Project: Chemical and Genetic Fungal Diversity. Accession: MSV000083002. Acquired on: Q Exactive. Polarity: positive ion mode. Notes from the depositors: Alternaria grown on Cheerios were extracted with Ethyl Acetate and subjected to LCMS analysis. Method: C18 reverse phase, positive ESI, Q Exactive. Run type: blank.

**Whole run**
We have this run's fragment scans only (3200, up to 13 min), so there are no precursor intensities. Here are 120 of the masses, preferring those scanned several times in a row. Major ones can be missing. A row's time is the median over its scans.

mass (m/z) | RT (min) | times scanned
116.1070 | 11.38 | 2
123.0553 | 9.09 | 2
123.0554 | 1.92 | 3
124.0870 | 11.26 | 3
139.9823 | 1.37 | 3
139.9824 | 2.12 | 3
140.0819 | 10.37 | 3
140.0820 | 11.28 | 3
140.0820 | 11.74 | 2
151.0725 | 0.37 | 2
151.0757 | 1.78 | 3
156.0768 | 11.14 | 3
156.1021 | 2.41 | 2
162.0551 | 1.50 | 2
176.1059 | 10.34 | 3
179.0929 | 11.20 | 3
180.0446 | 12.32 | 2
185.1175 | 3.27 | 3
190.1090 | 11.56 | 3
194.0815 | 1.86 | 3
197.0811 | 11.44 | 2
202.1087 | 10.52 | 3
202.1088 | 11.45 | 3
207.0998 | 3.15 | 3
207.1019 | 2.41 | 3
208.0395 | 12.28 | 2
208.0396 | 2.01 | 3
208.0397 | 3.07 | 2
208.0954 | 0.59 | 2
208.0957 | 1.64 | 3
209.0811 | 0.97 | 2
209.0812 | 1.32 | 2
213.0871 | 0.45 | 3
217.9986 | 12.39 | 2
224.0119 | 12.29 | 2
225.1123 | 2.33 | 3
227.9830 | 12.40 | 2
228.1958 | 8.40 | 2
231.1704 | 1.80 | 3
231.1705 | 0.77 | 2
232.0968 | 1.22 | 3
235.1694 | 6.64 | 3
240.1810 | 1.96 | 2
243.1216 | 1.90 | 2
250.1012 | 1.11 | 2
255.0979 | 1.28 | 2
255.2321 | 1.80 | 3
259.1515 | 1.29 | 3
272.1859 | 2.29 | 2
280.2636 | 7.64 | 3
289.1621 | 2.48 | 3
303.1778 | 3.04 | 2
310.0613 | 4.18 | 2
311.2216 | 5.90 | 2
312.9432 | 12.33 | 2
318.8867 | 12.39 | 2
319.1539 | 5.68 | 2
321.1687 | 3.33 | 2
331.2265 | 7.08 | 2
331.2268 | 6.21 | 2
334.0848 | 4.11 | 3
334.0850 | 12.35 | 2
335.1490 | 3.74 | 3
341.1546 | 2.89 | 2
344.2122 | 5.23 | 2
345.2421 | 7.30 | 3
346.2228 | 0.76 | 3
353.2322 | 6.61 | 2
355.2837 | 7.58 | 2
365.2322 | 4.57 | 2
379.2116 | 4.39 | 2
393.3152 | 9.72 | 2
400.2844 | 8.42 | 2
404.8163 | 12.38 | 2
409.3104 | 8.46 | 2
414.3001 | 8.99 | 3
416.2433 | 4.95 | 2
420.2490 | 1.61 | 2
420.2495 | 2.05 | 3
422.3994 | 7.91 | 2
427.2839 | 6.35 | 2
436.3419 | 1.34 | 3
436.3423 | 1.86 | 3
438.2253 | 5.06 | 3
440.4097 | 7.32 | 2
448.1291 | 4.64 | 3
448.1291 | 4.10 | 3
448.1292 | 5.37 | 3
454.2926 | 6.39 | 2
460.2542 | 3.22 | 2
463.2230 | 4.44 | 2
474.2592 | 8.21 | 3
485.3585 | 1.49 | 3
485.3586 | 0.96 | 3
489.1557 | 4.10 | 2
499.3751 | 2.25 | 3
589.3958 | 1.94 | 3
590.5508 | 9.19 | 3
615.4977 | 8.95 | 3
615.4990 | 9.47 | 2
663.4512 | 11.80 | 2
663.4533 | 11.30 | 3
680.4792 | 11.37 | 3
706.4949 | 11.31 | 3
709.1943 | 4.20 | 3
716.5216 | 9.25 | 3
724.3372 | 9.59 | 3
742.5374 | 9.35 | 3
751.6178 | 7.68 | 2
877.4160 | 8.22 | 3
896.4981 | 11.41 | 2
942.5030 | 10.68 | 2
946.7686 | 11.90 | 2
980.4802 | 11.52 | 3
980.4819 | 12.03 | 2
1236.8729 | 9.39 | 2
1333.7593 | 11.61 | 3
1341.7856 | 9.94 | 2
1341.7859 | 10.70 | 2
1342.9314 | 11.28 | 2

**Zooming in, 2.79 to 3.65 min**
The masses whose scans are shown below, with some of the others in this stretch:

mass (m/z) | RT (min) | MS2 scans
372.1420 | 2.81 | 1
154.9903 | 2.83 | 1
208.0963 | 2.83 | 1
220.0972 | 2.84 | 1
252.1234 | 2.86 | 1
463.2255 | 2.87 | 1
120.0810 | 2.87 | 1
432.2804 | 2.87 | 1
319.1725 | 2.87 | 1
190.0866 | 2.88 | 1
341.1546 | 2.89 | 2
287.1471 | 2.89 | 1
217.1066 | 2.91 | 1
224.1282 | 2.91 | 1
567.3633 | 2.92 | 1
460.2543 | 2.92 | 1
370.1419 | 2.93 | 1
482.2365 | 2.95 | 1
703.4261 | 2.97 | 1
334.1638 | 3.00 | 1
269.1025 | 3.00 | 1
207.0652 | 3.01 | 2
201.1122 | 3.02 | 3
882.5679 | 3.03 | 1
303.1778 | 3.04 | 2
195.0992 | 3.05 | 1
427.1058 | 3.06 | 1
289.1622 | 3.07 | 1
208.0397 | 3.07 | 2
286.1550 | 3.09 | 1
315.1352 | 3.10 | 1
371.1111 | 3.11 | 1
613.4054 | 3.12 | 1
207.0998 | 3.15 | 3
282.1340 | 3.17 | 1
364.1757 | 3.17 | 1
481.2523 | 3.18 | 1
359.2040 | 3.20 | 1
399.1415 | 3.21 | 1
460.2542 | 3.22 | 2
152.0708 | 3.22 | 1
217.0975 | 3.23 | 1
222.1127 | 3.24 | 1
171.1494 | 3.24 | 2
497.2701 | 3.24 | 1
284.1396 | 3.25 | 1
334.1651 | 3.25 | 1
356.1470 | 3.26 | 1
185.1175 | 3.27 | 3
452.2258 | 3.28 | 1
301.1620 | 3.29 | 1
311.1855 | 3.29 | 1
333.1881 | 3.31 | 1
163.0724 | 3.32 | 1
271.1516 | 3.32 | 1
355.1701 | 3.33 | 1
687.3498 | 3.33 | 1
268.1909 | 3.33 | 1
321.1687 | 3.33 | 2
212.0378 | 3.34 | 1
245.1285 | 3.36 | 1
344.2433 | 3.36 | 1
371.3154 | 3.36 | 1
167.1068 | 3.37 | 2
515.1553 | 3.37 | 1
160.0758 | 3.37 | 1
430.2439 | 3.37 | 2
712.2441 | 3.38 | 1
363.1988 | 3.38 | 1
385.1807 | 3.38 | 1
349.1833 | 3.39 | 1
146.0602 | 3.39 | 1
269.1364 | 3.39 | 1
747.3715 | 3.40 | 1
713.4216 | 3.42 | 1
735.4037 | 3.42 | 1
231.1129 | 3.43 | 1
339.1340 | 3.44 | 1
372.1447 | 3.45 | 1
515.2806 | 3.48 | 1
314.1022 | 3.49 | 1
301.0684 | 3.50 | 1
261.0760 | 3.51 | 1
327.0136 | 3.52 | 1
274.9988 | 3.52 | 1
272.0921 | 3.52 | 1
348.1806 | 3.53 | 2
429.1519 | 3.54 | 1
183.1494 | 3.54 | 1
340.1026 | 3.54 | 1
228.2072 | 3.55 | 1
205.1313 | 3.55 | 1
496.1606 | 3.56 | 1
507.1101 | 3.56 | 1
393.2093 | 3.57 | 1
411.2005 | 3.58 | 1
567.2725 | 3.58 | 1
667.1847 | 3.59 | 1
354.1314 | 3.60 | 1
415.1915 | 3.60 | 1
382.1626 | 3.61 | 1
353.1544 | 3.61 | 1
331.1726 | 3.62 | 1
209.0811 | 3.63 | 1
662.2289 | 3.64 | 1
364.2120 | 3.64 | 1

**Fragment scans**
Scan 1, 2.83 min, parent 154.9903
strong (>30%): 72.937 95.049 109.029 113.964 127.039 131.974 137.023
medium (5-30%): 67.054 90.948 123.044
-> Likely iron adduct ion: FeC4H7N2O+. (p = 0.93)

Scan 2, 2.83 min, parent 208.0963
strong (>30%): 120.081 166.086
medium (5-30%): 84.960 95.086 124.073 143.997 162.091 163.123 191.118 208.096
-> Formula C11H13NO3, ion [M+H]+. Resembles N-acetylphenylalanine (CC(=O)NC(Cc1ccccc1)C(=O)O) but not peak for peak; possibly an isomer. (Organic acids and derivatives / Carboxylic acids and derivatives).
Annotated peaks: 208.096 = C11H14NO3+ precursor | 166.086 = C9H12NO2+ loss of C2H2O | 162.091 = C10H12NO+ loss of CH2O2 | 120.081 = C8H10N+ loss of C3H4O3

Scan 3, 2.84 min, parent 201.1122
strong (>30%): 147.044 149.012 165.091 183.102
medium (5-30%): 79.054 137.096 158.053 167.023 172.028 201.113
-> Likely formula C10H16O4 ([M+H]+, ion C10H17O4+). Some main peaks are unassigned, so the spectrum may be mixed.

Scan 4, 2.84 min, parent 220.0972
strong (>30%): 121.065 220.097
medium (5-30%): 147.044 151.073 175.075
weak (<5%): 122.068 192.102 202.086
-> Composition C12H14NO3+; not identified further. (p = 0.99).
Annotated peaks: 220.097 = C12H14NO3+ precursor | 202.086 = C12H12NO2+ loss of H2O | 192.102 = C11H14NO2+ loss of CO | 175.075 = C11H11O2+ loss of CH3NO | 147.044 = C9H7O2+ loss of C3H7NO | 121.065 = C8H9O+ loss of C4H5NO2

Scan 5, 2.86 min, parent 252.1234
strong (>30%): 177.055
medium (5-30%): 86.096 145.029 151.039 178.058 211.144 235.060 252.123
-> Composition C13H18NO4+; not identified further. (p = 0.97). Class: Cinnamic acids and derivatives.
Annotated peaks: 252.123 = C13H18NO4+ precursor | 177.055 = C10H9O3+ loss of C3H9NO | 151.039 = C8H7O3+ loss of C5H11NO | 86.096 = C5H12N+ loss of C8H6O4

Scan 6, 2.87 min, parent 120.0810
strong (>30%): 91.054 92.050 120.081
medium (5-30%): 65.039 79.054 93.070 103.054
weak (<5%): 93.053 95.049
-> Composition C8H10N+; not identified further. (p = 1.00).
Annotated peaks: 120.081 = C8H10N+ precursor | 103.054 = C8H7+ loss of NH3 | 93.070 = C7H9+ loss of HCN | 92.050 = C6H6N+ loss of C2H4 | 91.054 = C7H7+ loss of CH3N | 79.054 = C6H7+ loss of C2H3N | 65.039 = C5H5+ loss of C3H5N

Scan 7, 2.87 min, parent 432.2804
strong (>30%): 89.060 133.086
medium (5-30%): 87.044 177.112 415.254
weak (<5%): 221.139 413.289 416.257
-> [M+NH4]+ of C18H38O10, probably Nonaethylene glycol, OCCOCCOCCOCCOCCOCCOCCOCCOCCO. (p = 0.88). Class: Organooxygen compounds.
Chance of each structure for C18H38O10 [M+NH4]+: Nonaethylene glycol, OCCOCCOCCOCCOCCOCCOCCOCCOCCO (88%) | other (12%)
Annotated peaks: 415.254 = C18H39O10+ loss of NH3 | 221.139 = C10H21O5+ from *CCOCCOCCOCCOCCO | 177.112 = C8H17O4+ from *CCOCCOCCOCCO | 133.086 = C6H13O3+ from *CCOCCOCCO | 89.060 = C4H9O2+ from *CCOCCO | 87.044 = C4H7O2+

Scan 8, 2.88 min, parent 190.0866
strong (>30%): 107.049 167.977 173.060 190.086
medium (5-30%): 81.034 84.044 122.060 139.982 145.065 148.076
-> Composition C11H12NO2+; not identified further. (p = 0.94).
Annotated peaks: 190.086 = C11H12NO2+ precursor | 173.060 = C11H9O2+ loss of NH3 | 148.076 = C9H10NO+ loss of C2H2O | 145.065 = C10H9O+ loss of CH3NO | 122.060 = C7H8NO+ loss of C4H4O | 107.049 = C7H7O+ loss of C4H5NO | 84.044 = C4H6NO+ loss of C7H6O | 81.034 = C5H5O+ loss of C6H7NO

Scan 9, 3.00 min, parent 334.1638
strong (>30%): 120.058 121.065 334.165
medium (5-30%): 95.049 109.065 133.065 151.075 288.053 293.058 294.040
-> Likely formula C18H23NO5 ([M+H]+, ion C18H24NO5+). (p = 0.90).
Annotated peaks: 334.165 = C18H24NO5+ precursor | 151.075 = C9H11O2+ loss of C9H13NO3 | 133.065 = C9H9O+ | 121.065 = C8H9O+ | 120.058 = C8H8O+• | 109.065 = C7H9O+ | 95.049 = C6H7O+

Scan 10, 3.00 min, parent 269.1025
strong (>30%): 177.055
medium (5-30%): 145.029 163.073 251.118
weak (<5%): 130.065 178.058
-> Likely formula C13H16O6 ([M+H]+, ion C13H17O6+). This scan alone may not settle the call. (p = 0.77).
Annotated peaks: 177.055 = C10H9O3+ loss of C3H8O3 | 145.029 = C9H5O2+

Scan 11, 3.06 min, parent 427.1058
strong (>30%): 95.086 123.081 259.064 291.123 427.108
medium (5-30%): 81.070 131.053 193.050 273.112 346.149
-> Likely formula C19H22O9S ([M+H]+, ion C19H23O9S+). (p = 0.98). Class: Macrolides and analogues.
Chance of each structure for C19H22O9S [M+H]+: CC1CCCC(S(=O)CC(=O)C(=O)O)CC(=O)c2c(O)cc(O)cc2CC(=O)O1 (in silico) (7%) | Cyclosulfoxicurvularin, CC1CCCC2C(C(=O)c3c(O)cc(O)cc3CC(=O)O1)C(O)(C(=O)O)C[S+]2[O-] (5%) | other (88%)
Annotated peaks: 427.108 = C19H23O9S+ precursor | 291.123 = C16H19O5+ loss of C3H4O4S | 273.112 = C16H17O4+ loss of C3H6O5S | 259.064 = C11H15O5S+ loss of C8H8O4 | 193.050 = C10H9O4+ | 131.053 = C6H11OS+ | 123.081 = C8H11O+ | 95.086 = C7H11+ | 81.070 = C6H9+

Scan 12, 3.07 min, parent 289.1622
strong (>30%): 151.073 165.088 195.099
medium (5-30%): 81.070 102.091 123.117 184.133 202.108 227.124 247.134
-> Likely formula C10H20N6O4 ([M+H]+, ion C10H21N6O4+). (p = 0.92). Class: Organooxygen compounds.
Chance of each structure for C10H20N6O4 [M+H]+: COCN(CO)c1nc(N)nc(N(COC)COC)n1 (50%) | COCNc1nc(NCOC)nc(N(CO)COC)n1 (13%) | other (37%)
Annotated peaks: 195.099 = C7H11N6O+ | 102.091 = C5H12NO+ loss of C5H9N5O3 | 81.070 = C6H9+

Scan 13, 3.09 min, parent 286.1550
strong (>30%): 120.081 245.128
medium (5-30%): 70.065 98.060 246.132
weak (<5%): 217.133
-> Tentative composition C16H20N3O2+. (p = 0.79).
Annotated peaks: 245.128 = C14H17N2O2+ loss of C2H3N | 217.133 = C13H17N2O+ loss of C3H3NO | 120.081 = C8H10N+ loss of C8H10N2O2 | 98.060 = C5H8NO+ loss of C11H12N2O | 70.065 = C4H8N+

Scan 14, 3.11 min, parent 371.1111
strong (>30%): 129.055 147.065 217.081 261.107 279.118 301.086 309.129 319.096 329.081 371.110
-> Tentative composition C18H20NaO7+. This scan alone may not settle the call.

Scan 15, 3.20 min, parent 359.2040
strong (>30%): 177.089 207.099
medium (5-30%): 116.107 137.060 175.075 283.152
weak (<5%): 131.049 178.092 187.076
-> Composition C14H27N6O5+; not identified further. (p = 0.97). Class: Organonitrogen compounds.
Annotated peaks: 283.152 = C11H19N6O3+ loss of C3H8O2 | 177.089 = C7H9N6+ | 137.060 = C8H9O2+ | 131.049 = C9H7O+ | 116.107 = C6H14NO+

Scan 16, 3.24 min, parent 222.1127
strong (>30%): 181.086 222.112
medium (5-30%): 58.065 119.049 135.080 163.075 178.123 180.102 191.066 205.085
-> Composition C12H16NO3+; not identified further. This scan alone may not settle the call. (p = 0.97).
Annotated peaks: 222.112 = C12H16NO3+ precursor | 205.085 = C12H13O3+ loss of NH3 | 181.086 = C10H13O3+ loss of C2H3N | 180.102 = C10H14NO2+ loss of C2H2O | 178.123 = C11H16NO+ loss of CO2 | 163.075 = C10H11O2+ loss of C2H5NO | 135.080 = C9H11O+ loss of C3H5NO2 | 119.049 = C8H7O+ loss of C4H9NO2 | 58.065 = C3H8N+ loss of C9H8O3

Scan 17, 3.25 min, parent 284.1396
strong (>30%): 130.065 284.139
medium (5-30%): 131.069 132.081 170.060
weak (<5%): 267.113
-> Putatively cyclo(L-Trp-L-Pro) (C16H17N3O2, [M+H]+): c12ccccc1[nH]cc2CC1NC(=O)C2CCCN2C1=O. Belongs to Organic acids and derivatives / Carboxylic acids and derivatives.
Annotated peaks: 284.139 = C16H18N3O2+ precursor | 170.060 = C11H8NO+ loss of C5H10N2O | 132.081 = C9H10N+ from *Cc1c[nH]c2ccccc12 | 130.065 = C9H8N+ indolylmethyl (quinolinium)

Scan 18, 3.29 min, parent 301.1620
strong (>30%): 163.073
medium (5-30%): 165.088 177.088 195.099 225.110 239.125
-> Likely formula C11H20N6O4 ([M+H]+, ion C11H21N6O4+). (p = 0.94).
Chance of each structure: COCNc1nc(N(CO)COC)nc(N(CO)COC)n1 as [M+H-H2O]+ (18%) | COCNc1nc(NC(C)=O)nc(N(COC)COC)n1 as [M+H]+ (7%) | COCN(CO)c1nc(NCO)nc(N(COC)COC)n1 as [M+H-H2O]+ (6%) | COCNc1nc(N(C)COC)nc(N(C=O)COC)n1 as [M+H]+ (4%) | other (65%)
Annotated peaks: 239.125 = C9H15N6O2+ loss of C2H6O2 | 225.110 = C8H13N6O2+ loss of C3H8O2 | 195.099 = C7H11N6O+ loss of C4H10O3 | 165.088 = C6H9N6+ loss of C5H12O4 | 163.073 = C6H7N6+

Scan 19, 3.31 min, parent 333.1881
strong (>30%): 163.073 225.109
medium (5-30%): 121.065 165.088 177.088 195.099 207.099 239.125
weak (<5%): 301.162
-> Likely formula C12H24N6O5 ([M+H]+, ion C12H25N6O5+). (p = 0.98).
Chance of each structure for C12H24N6O5 [M+H]+: COCN(COC)c1nc(NCO)nc(N(COC)COC)n1 (47%) | COCNc1nc(N(CO)COC)nc(N(COC)COC)n1 (30%) | other (23%)
Annotated peaks: 301.162 = C11H21N6O4+ loss of CH4O | 239.125 = C9H15N6O2+ | 177.088 = C7H9N6+ | 165.088 = C6H9N6+ | 163.073 = C6H7N6+ | 121.065 = C8H9O+

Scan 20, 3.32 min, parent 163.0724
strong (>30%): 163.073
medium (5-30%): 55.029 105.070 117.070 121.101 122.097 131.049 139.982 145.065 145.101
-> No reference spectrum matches. Formula: undetermined. By mass alone: 55.029 C2H3N2+.

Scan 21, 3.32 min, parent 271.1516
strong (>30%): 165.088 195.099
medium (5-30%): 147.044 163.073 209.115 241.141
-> Tentative composition C12H24NaO5+. Another ion of the same compound would help confirm this. (p = 0.88).
Annotated peaks: 241.141 = C11H22NaO4+ loss of CH2O | 209.115 = C10H18NaO3+ loss of C2H6O2 | 195.099 = C9H16NaO3+ loss of C3H8O2 | 165.088 = C8H14NaO2+ loss of C4H10O3

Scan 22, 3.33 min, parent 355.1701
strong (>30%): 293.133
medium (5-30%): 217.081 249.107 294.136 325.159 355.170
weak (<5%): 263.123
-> Appears at about the same time as scan 19, and together they fit one molecule, C12H24N6O5, as [M+H]+ there and [M+Na]+ here. The ion is then C12H24N6NaO5+.
Chance of each structure for C12H24N6O5 [M+Na]+: COCN(COC)c1nc(NCO)nc(N(COC)COC)n1 (20%) | COCNc1nc(N(CO)COC)nc(N(COC)COC)n1 (15%) | other (65%)
Annotated peaks: 355.170 = C12H24N6NaO5+ precursor | 325.159 = C11H22N6NaO4+ loss of CH2O | 293.133 = C10H18N6NaO3+ loss of C2H6O2 | 263.123 = C9H16N6NaO2+ loss of C3H8O3 | 249.107 = C8H14N6NaO2+ loss of C4H10O3

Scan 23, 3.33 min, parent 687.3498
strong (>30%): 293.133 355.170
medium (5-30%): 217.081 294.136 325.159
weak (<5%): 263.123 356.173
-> Appears at about the same time as scan 19, and the two masses fit one molecule, C12H24N6O5, as [M+H]+ there and [2M+Na]+ here. That would make the ion C24H48N12NaO10+.
Annotated peaks: 355.170 = C12H24N6NaO5+ | 263.123 = C9H16N6NaO2+ | 217.081 = C7H10N6NaO+

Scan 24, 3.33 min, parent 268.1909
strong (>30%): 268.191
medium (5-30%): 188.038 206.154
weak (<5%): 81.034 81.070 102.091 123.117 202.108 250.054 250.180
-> Composition C15H26NO3+; not identified further. (p = 0.96).
Annotated peaks: 268.191 = C15H26NO3+ precursor | 250.180 = C15H24NO2+ loss of H2O | 206.154 = C13H20NO+ loss of C2H6O2 | 123.117 = C9H15+ loss of C6H11NO3 | 102.091 = C5H12NO+ loss of C10H14O2 | 81.070 = C6H9+ loss of C9H17NO3 | 81.034 = C5H5O+ loss of C10H21NO2

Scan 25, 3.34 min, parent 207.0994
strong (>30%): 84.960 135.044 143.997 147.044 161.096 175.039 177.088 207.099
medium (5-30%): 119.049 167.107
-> Tentative composition C10H16NaO3+. This scan alone may not settle the call.

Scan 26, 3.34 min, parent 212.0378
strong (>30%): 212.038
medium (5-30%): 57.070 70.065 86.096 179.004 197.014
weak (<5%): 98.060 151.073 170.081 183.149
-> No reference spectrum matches. Formula: undetermined. By mass alone: 98.060 C5H8NO+, 70.065 C4H8N+. Often a marker: 70.065 (proline immonium); isomers are possible.

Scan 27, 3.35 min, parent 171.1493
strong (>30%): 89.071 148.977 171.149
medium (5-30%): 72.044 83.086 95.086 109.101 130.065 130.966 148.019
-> Likely formula C9H18N2O ([M+H]+, ion C9H19N2O+). This scan alone may not settle the call. (p = 0.88).
Annotated peaks: 171.149 = C9H19N2O+ precursor | 109.101 = C8H13+ loss of CH6N2O | 95.086 = C7H11+ loss of C2H8N2O | 89.071 = C3H9N2O+ loss of C6H10 | 83.086 = C6H11+ loss of C3H8N2O | 72.044 = C3H6NO+ loss of C6H13N

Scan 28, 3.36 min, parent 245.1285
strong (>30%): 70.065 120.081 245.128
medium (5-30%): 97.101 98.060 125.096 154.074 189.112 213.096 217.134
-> [M+H]+ of C14H16N2O2; a weak lead is cyclo(L-Phe-D-Pro), O=C1NC(Cc2ccccc2)C(=O)N2CCCC12 or something close to it. (p = 0.53). Class: Carboxylic acids and derivatives.
Chance of each structure: cyclo(L-Phe-D-Pro), O=C1NC(Cc2ccccc2)C(=O)N2CCCC12 as [M+H]+ (37%) | Prolylyphenylalanine, O=C(O)C(Cc1ccccc1)NC(=O)C1CCCN1 as [M+H-H2O]+ (4%) | other (59%)
Annotated peaks: 245.128 = C14H17N2O2+ precursor | 217.134 = C13H17N2O+ loss of CO | 154.074 = C7H10N2O2+• | 125.096 = C8H13O+ loss of C6H4N2O | 120.081 = C8H10N+ loss of C6H7NO2 | 98.060 = C5H8NO+ loss of C9H9NO | 97.101 = C7H13+ loss of C7H4N2O2 | 70.065 = C4H8N+ loss of C10H9NO2

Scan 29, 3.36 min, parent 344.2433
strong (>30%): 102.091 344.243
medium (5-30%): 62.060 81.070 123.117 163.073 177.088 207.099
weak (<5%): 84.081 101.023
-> Tentative composition C18H34NO5+. (p = 0.51).
Annotated peaks: 344.243 = C18H34NO5+ precursor | 123.117 = C9H15+ | 102.091 = C5H12NO+ | 101.023 = C4H5O3+ | 84.081 = C5H10N+ | 81.070 = C6H9+ | 62.060 = C2H8NO+

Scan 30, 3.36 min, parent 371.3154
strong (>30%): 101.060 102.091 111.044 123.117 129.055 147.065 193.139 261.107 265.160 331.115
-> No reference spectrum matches. Formula: undetermined. By mass alone: 147.065 C6H11O4+, 129.055 C6H9O3+, 123.117 C9H15+, 111.044 C6H7O2+, 102.091 C5H12NO+, 101.060 C5H9O2+.

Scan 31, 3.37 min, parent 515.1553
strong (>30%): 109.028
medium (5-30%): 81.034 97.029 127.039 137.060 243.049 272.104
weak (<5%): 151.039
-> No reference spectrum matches. Formula: undetermined. By mass alone: 127.039 C6H7O3+, 109.028 C6H5O2+, 97.029 C5H5O2+, 81.034 C5H5O+.

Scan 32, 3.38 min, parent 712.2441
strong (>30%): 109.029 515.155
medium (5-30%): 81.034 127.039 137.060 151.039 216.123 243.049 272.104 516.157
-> Tentative composition C32H42NO17+. (p = 0.58).
Chance of each structure for C32H38O17 [M+NH4]+: COc1cc(C2C3C(=O)OCC4OC(CO)(OC5OC(CO)C(O)C(O)C5O)C(OC(=O)C3C2c2ccc(O)c(OC)c2)C4O)ccc1O (34%) | Sucrose 1',4'-(4,4'-dihydroxy-3,3'-dimethoxy-b-truxinate), COc1cc(C2C3C(=O)OCC4(OC5OC(CO)C(O)C(O)C5O)OC(CO)C(OC(=O)C3C2c2ccc(O)c(OC)c2)C4O)ccc1O (7%) | other (59%)
Annotated peaks: 515.155 = C26H27O11+ loss of C6H15NO6 | 272.104 = C16H16O4+• | 243.049 = C10H11O7+ | 216.123 = C10H18NO4+ | 151.039 = C8H7O3+ | 137.060 = C8H9O2+ | 127.039 = C6H7O3+ | 109.029 = C6H5O2+ | 81.034 = C5H5O+

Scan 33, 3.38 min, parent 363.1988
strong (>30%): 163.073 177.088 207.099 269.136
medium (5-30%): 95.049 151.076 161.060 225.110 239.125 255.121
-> Likely formula C13H26N6O6 ([M+H]+, ion C13H27N6O6+). (p = 0.92). Class: Organonitrogen compounds.
Chance of each structure for C13H26N6O6 [M+H]+: COCN(CO)c1nc(N(CO)COC)nc(N(COC)COC)n1 (46%) | COCN(COC)c1nc(N(CO)CO)nc(N(COC)COC)n1 (23%) | other (31%)
Annotated peaks: 269.136 = C10H17N6O3+ | 255.121 = C11H17N3O4+• | 177.088 = C7H9N6+ | 163.073 = C6H7N6+ | 151.076 = C9H11O2+ | 95.049 = C6H7O+

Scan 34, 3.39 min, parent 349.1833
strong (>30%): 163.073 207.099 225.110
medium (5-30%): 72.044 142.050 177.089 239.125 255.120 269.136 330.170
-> [M+H]+ of C12H24N6O6; a weak lead is COCN(CO)c1nc(N(CO)CO)nc(N(COC)COC)n1 or something close to it. (p = 0.52). Class: Organonitrogen compounds.
Annotated peaks: 269.136 = C10H17N6O3+ | 255.120 = C9H15N6O3+ | 239.125 = C9H15N6O2+ | 177.089 = C7H9N6+ | 163.073 = C6H7N6+ | 142.050 = C6H8NO3+ | 72.044 = C3H6NO+

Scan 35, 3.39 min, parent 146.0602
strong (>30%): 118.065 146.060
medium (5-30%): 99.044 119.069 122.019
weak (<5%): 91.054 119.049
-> Composition C9H8NO+; not identified further. (p = 0.98). Class: Indoles and derivatives. This scan alone may not settle the call.
Annotated peaks: 146.060 = C9H8NO+ precursor | 119.049 = C8H7O+ loss of HCN | 118.065 = C8H8N+ loss of CO | 91.054 = C7H7+ loss of C2HNO

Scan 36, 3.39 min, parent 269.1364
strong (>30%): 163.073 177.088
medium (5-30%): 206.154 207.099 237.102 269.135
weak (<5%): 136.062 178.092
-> Likely formula C12H22O5 ([M+Na]+, ion C12H22NaO5+). Another ion of the same compound would help confirm this. (p = 0.79).
Annotated peaks: 269.135 = C12H22NaO5+ precursor | 207.099 = C10H16NaO3+ loss of C2H6O2 | 177.088 = C9H14NaO2+ loss of C3H8O3 | 163.073 = C8H12NaO2+ loss of C4H10O3

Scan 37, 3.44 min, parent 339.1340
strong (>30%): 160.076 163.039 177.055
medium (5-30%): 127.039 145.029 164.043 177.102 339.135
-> Tentatively O=C(C=Cc1ccc(O)c(O)c1)NCCc1c[nH]c2ccc(O)cc12 (C19H18N2O4, [M+H]+). (p = 0.65).
Chance of each structure for C19H18N2O4 [M+H]+: O=C(C=Cc1ccc(O)c(O)c1)NCCc1c[nH]c2ccc(O)cc12 (65%) | NCCc1cn(C(=O)C=Cc2ccc(O)c(O)c2)c2ccc(O)cc12 (4%) | other (31%)
Annotated peaks: 339.135 = C19H19N2O4+ precursor | 177.102 = C10H13N2O+ loss of C9H6O3 | 177.055 = C10H9O3+ loss of C9H10N2O | 163.039 = C9H7O3+ loss of C10H12N2O | 160.076 = C10H10NO+ loss of C9H9NO3 | 145.029 = C9H5O2+ loss of C10H14N2O2 | 127.039 = C6H7O3+

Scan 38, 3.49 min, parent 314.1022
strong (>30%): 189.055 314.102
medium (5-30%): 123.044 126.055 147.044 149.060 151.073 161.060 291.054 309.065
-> Likely formula C17H15NO5 ([M+H]+, ion C17H16NO5+). (p = 0.84).
Chance of each structure for C17H15NO5 [M+H]+: O=C(C=CC=Cc1ccc(O)c(O)c1)Nc1ccc(O)c(O)c1 (in silico) (12%) | other (88%)
Annotated peaks: 314.102 = C17H16NO5+ precursor | 189.055 = C11H9O3+ loss of C6H7NO2 | 161.060 = C10H9O2+ loss of C7H7NO3 | 149.060 = C9H9O2+ loss of C8H7NO3 | 147.044 = C9H7O2+ loss of C8H9NO3 | 126.055 = C6H8NO2+ loss of C11H8O3 | 123.044 = C7H7O2+ loss of C10H9NO3

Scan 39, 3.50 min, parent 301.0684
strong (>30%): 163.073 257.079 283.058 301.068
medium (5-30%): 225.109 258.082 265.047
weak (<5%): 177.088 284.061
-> Likely formula C14H14O6 ([M+Na]+, ion C14H14NaO6+). (p = 0.96).
Chance of each structure for C14H14O6 [M+Na]+: Alternarienonic acid, COc1cc(O)c(C(=O)O)c(C2=C(C)CC(O)C2=O)c1 (12%) | COc1cc(O)c2c(c1)C(C(=O)O)=C(C)CC(O)C2=O (3%) | other (85%)
Annotated peaks: 301.068 = C14H14NaO6+ precursor | 283.058 = C14H12NaO5+ loss of H2O | 257.079 = C13H14NaO4+ loss of CO2

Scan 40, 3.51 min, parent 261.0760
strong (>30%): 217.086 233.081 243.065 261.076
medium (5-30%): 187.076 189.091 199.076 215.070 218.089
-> Composition C14H13O5+; not identified further. (p = 1.00).
Annotated peaks: 261.076 = C14H13O5+ precursor | 243.065 = C14H11O4+ loss of H2O | 233.081 = C13H13O4+ loss of CO | 217.086 = C13H13O3+ loss of CO2 | 215.070 = C13H11O3+ loss of CH2O2 | 199.076 = C13H11O2+ loss of CH2O3 | 189.091 = C12H13O2+ loss of C2O3 | 187.076 = C12H11O2+ loss of C2H2O3

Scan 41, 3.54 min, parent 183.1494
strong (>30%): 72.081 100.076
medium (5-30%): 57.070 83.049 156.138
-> Composition C10H19N2O+; not identified further. (p = 1.00).
Annotated peaks: 156.138 = C9H18NO+ loss of HCN | 100.076 = C5H10NO+ loss of C5H9N | 83.049 = C5H7O+ loss of C5H12N2 | 72.081 = C4H10N+ loss of C6H9NO | 57.070 = C4H9+ loss of C6H10N2O

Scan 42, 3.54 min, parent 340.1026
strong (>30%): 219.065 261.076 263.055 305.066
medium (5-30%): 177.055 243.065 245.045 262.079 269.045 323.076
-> Composition C15H18NO8+; not identified further. (p = 1.00).
Annotated peaks: 323.076 = C15H15O8+ loss of NH3 | 305.066 = C15H13O7+ loss of H2O + NH3 | 269.045 = C15H9O5+ | 263.055 = C13H11O6+ loss of C2H7NO2 | 261.076 = C14H13O5+ loss of CH5NO3 | 245.045 = C13H9O5+ | 243.065 = C14H11O4+ | 219.065 = C12H11O4+ loss of C3H7NO4 | 177.055 = C10H9O3+ loss of C5H9NO5

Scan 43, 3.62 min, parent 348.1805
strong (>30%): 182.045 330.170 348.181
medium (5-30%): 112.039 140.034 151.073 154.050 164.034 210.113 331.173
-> Likely formula C19H25NO5 ([M+H]+, ion C19H26NO5+). (p = 0.99).
Annotated peaks: 348.181 = C19H26NO5+ precursor | 330.170 = C19H24NO4+ loss of H2O | 210.113 = C11H16NO3+ loss of C8H10O2 | 182.045 = C8H8NO4+ loss of C11H18O | 164.034 = C8H6NO3+ loss of C11H20O2 | 154.050 = C7H8NO3+ loss of C12H18O2 | 140.034 = C6H6NO3+ | 112.039 = C5H6NO2+

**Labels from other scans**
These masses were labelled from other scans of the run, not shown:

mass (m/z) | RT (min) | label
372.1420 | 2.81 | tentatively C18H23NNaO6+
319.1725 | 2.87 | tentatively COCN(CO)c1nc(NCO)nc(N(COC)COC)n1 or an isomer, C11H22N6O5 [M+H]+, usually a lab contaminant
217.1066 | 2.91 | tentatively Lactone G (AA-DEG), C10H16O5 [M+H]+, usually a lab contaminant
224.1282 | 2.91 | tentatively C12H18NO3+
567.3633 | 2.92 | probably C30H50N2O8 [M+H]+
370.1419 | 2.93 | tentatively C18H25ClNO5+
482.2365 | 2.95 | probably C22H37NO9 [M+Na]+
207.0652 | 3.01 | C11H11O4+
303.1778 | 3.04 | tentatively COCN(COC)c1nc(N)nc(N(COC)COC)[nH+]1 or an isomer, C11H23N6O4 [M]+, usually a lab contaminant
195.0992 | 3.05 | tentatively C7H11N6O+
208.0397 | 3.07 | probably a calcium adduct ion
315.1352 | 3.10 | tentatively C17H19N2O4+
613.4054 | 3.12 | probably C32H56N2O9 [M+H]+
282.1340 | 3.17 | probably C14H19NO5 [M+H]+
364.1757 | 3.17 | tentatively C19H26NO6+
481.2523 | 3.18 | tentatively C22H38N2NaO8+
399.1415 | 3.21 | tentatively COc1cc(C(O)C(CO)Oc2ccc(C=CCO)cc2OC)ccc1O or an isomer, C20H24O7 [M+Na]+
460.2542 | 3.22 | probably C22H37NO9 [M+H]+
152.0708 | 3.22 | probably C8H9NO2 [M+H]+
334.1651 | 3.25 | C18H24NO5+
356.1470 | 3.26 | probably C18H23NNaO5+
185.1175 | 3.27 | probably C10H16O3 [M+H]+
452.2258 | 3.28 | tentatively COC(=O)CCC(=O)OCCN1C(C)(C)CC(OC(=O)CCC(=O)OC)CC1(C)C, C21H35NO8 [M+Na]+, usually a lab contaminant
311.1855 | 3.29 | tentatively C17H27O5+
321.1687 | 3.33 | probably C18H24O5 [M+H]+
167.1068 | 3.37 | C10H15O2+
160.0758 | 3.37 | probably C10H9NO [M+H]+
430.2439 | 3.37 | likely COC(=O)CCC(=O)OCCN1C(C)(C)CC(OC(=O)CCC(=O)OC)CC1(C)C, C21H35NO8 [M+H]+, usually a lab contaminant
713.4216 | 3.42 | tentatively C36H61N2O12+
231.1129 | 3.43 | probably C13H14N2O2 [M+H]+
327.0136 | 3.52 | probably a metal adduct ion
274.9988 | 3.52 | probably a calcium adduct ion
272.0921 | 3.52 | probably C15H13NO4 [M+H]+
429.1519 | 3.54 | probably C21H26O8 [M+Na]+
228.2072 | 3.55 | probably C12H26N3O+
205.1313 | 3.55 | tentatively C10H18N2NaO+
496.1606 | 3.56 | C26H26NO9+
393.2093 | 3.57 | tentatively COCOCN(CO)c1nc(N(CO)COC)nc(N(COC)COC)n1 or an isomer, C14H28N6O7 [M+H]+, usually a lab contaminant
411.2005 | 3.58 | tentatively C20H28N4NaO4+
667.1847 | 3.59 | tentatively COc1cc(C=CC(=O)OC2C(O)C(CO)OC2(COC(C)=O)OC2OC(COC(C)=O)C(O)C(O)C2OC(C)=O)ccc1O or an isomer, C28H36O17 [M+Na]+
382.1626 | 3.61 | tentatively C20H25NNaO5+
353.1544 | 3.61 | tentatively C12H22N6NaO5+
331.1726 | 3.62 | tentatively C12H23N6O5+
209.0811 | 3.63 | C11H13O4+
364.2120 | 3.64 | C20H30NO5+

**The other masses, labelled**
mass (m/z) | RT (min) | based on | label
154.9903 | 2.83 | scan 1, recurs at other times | probably an iron adduct ion (perhaps background, or a peak's tail)
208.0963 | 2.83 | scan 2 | tentatively N-acetylphenylalanine or an isomer, C11H13NO3 [M+H]+
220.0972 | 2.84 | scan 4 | C12H14NO3+
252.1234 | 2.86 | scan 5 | C13H18NO4+
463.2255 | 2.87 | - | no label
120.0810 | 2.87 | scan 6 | C8H10N+
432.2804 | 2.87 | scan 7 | likely Nonaethylene glycol, C18H38O10 [M+NH4]+, usually a lab contaminant
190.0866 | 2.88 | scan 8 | C11H12NO2+
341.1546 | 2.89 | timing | probably [M+Na]+ of the molecule that gives 319.1725 (tentatively COCN(CO)c1nc(NCO)nc(N(COC)COC)n1 or an isomer), usually a lab contaminant
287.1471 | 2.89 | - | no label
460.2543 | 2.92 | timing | probably [M+H]+ of the molecule that gives 482.2365 (C22H37NO9)
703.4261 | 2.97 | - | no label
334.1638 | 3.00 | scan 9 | probably C18H23NO5 [M+H]+
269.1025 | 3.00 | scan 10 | probably C13H16O6 [M+H]+
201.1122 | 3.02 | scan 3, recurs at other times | probably C10H16O4 [M+H]+ (the spectrum may be mixed) (perhaps background, or a peak's tail)
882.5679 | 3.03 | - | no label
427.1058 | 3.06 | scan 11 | probably C19H22O9S [M+H]+
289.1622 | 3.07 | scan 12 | probably C10H20N6O4 [M+H]+
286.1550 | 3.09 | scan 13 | tentatively C16H20N3O2+
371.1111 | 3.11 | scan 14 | tentatively C18H20NaO7+
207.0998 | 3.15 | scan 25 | tentatively C10H16NaO3+
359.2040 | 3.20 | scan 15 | C14H27N6O5+
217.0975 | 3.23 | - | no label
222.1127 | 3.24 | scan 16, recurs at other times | probably C12H16NO3+ (perhaps background, or a peak's tail)
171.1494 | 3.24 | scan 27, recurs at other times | probably C9H18N2O [M+H]+ (perhaps background, or a peak's tail)
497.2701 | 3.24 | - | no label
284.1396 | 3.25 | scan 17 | putatively cyclo(L-Trp-L-Pro), C16H17N3O2 [M+H]+
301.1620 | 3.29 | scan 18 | probably C11H20N6O4 [M+H]+
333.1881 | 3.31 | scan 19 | probably C12H24N6O5 [M+H]+
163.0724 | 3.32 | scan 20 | no label
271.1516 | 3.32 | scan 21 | tentatively C12H24NaO5+
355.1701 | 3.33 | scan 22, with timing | probably [M+Na]+ of the molecule that gives 333.1881 (C12H24N6O5)
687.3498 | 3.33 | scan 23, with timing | probably [2M+Na]+ of the molecule that gives 333.1881 (C12H24N6O5)
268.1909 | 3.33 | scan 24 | C15H26NO3+
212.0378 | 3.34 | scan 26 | no label
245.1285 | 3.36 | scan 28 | tentatively cyclo(L-Phe-D-Pro) or an isomer, C14H16N2O2 [M+H]+
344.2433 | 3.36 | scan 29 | tentatively C18H34NO5+
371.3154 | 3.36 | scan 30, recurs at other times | no label (perhaps background, or a peak's tail)
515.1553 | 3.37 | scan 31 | no label
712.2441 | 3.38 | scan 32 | tentatively C32H42NO17+
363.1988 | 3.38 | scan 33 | probably C13H26N6O6 [M+H]+
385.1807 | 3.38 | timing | probably [M+Na]+ of the molecule that gives 363.1988 (C13H26N6O6)
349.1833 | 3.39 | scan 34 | tentatively COCN(CO)c1nc(N(CO)CO)nc(N(COC)COC)n1 or an isomer, C12H24N6O6 [M+H]+, usually a lab contaminant
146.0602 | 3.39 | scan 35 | probably C9H8NO+
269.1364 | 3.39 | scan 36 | probably C12H22O5 [M+Na]+
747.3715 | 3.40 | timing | probably [2M+Na]+ of the molecule that gives 363.1988 (C13H26N6O6)
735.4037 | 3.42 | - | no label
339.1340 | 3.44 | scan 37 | tentatively O=C(C=Cc1ccc(O)c(O)c1)NCCc1c[nH]c2ccc(O)cc12, C19H18N2O4 [M+H]+
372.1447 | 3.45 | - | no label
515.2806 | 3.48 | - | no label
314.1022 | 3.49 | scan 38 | probably C17H15NO5 [M+H]+
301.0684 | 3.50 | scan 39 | probably C14H14O6 [M+Na]+
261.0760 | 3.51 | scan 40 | C14H13O5+
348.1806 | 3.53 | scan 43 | probably C19H25NO5 [M+H]+
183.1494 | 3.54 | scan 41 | C10H19N2O+
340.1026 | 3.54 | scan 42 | C15H18NO8+
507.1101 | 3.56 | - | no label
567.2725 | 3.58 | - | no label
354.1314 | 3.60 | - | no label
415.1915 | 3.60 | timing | probably [M+Na]+ of the molecule that gives 393.2093 (tentatively COCOCN(CO)c1nc(N(CO)COC)nc(N(COC)COC)n1 or an isomer), usually a lab contaminant
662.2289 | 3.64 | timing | probably [M+NH4]+ of the molecule that gives 667.1847 (C28H36O17)

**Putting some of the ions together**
- At 2.87 min, 2 masses probably come from one molecule, tentatively COCN(CO)c1nc(NCO)nc(N(COC)COC)n1 or an isomer (C11H22N6O5), usually a lab contaminant: 319.1725 [M+H]+ and 341.1546 [M+Na]+.
- At 2.95 min, 2 masses probably come from one molecule, C22H37NO9: 482.2365 [M+Na]+ and 460.2543 [M+H]+.
- At 3.31 min, 3 masses probably come from one molecule, C12H24N6O5: 333.1881 [M+H]+, 355.1701 [M+Na]+ and 687.3498 [2M+Na]+.
- At 3.38 min, 3 masses probably come from one molecule, C13H26N6O6: 363.1988 [M+H]+, 385.1807 [M+Na]+ and 747.3715 [2M+Na]+.
- At 3.57 min, 2 masses probably come from one molecule, tentatively COCOCN(CO)c1nc(N(CO)COC)nc(N(COC)COC)n1 or an isomer (C14H28N6O7), usually a lab contaminant: 393.2093 [M+H]+ and 415.1915 [M+Na]+.
- At 3.59 min, 2 masses probably come from one molecule, tentatively COc1cc(C=CC(=O)OC2C(O)C(CO)OC2(COC(C)=O)OC2OC(COC(C)=O)C(O)C(O)C2OC(C)=O)ccc1O or an isomer (C28H36O17): 667.1847 [M+Na]+ and 662.2289 [M+NH4]+.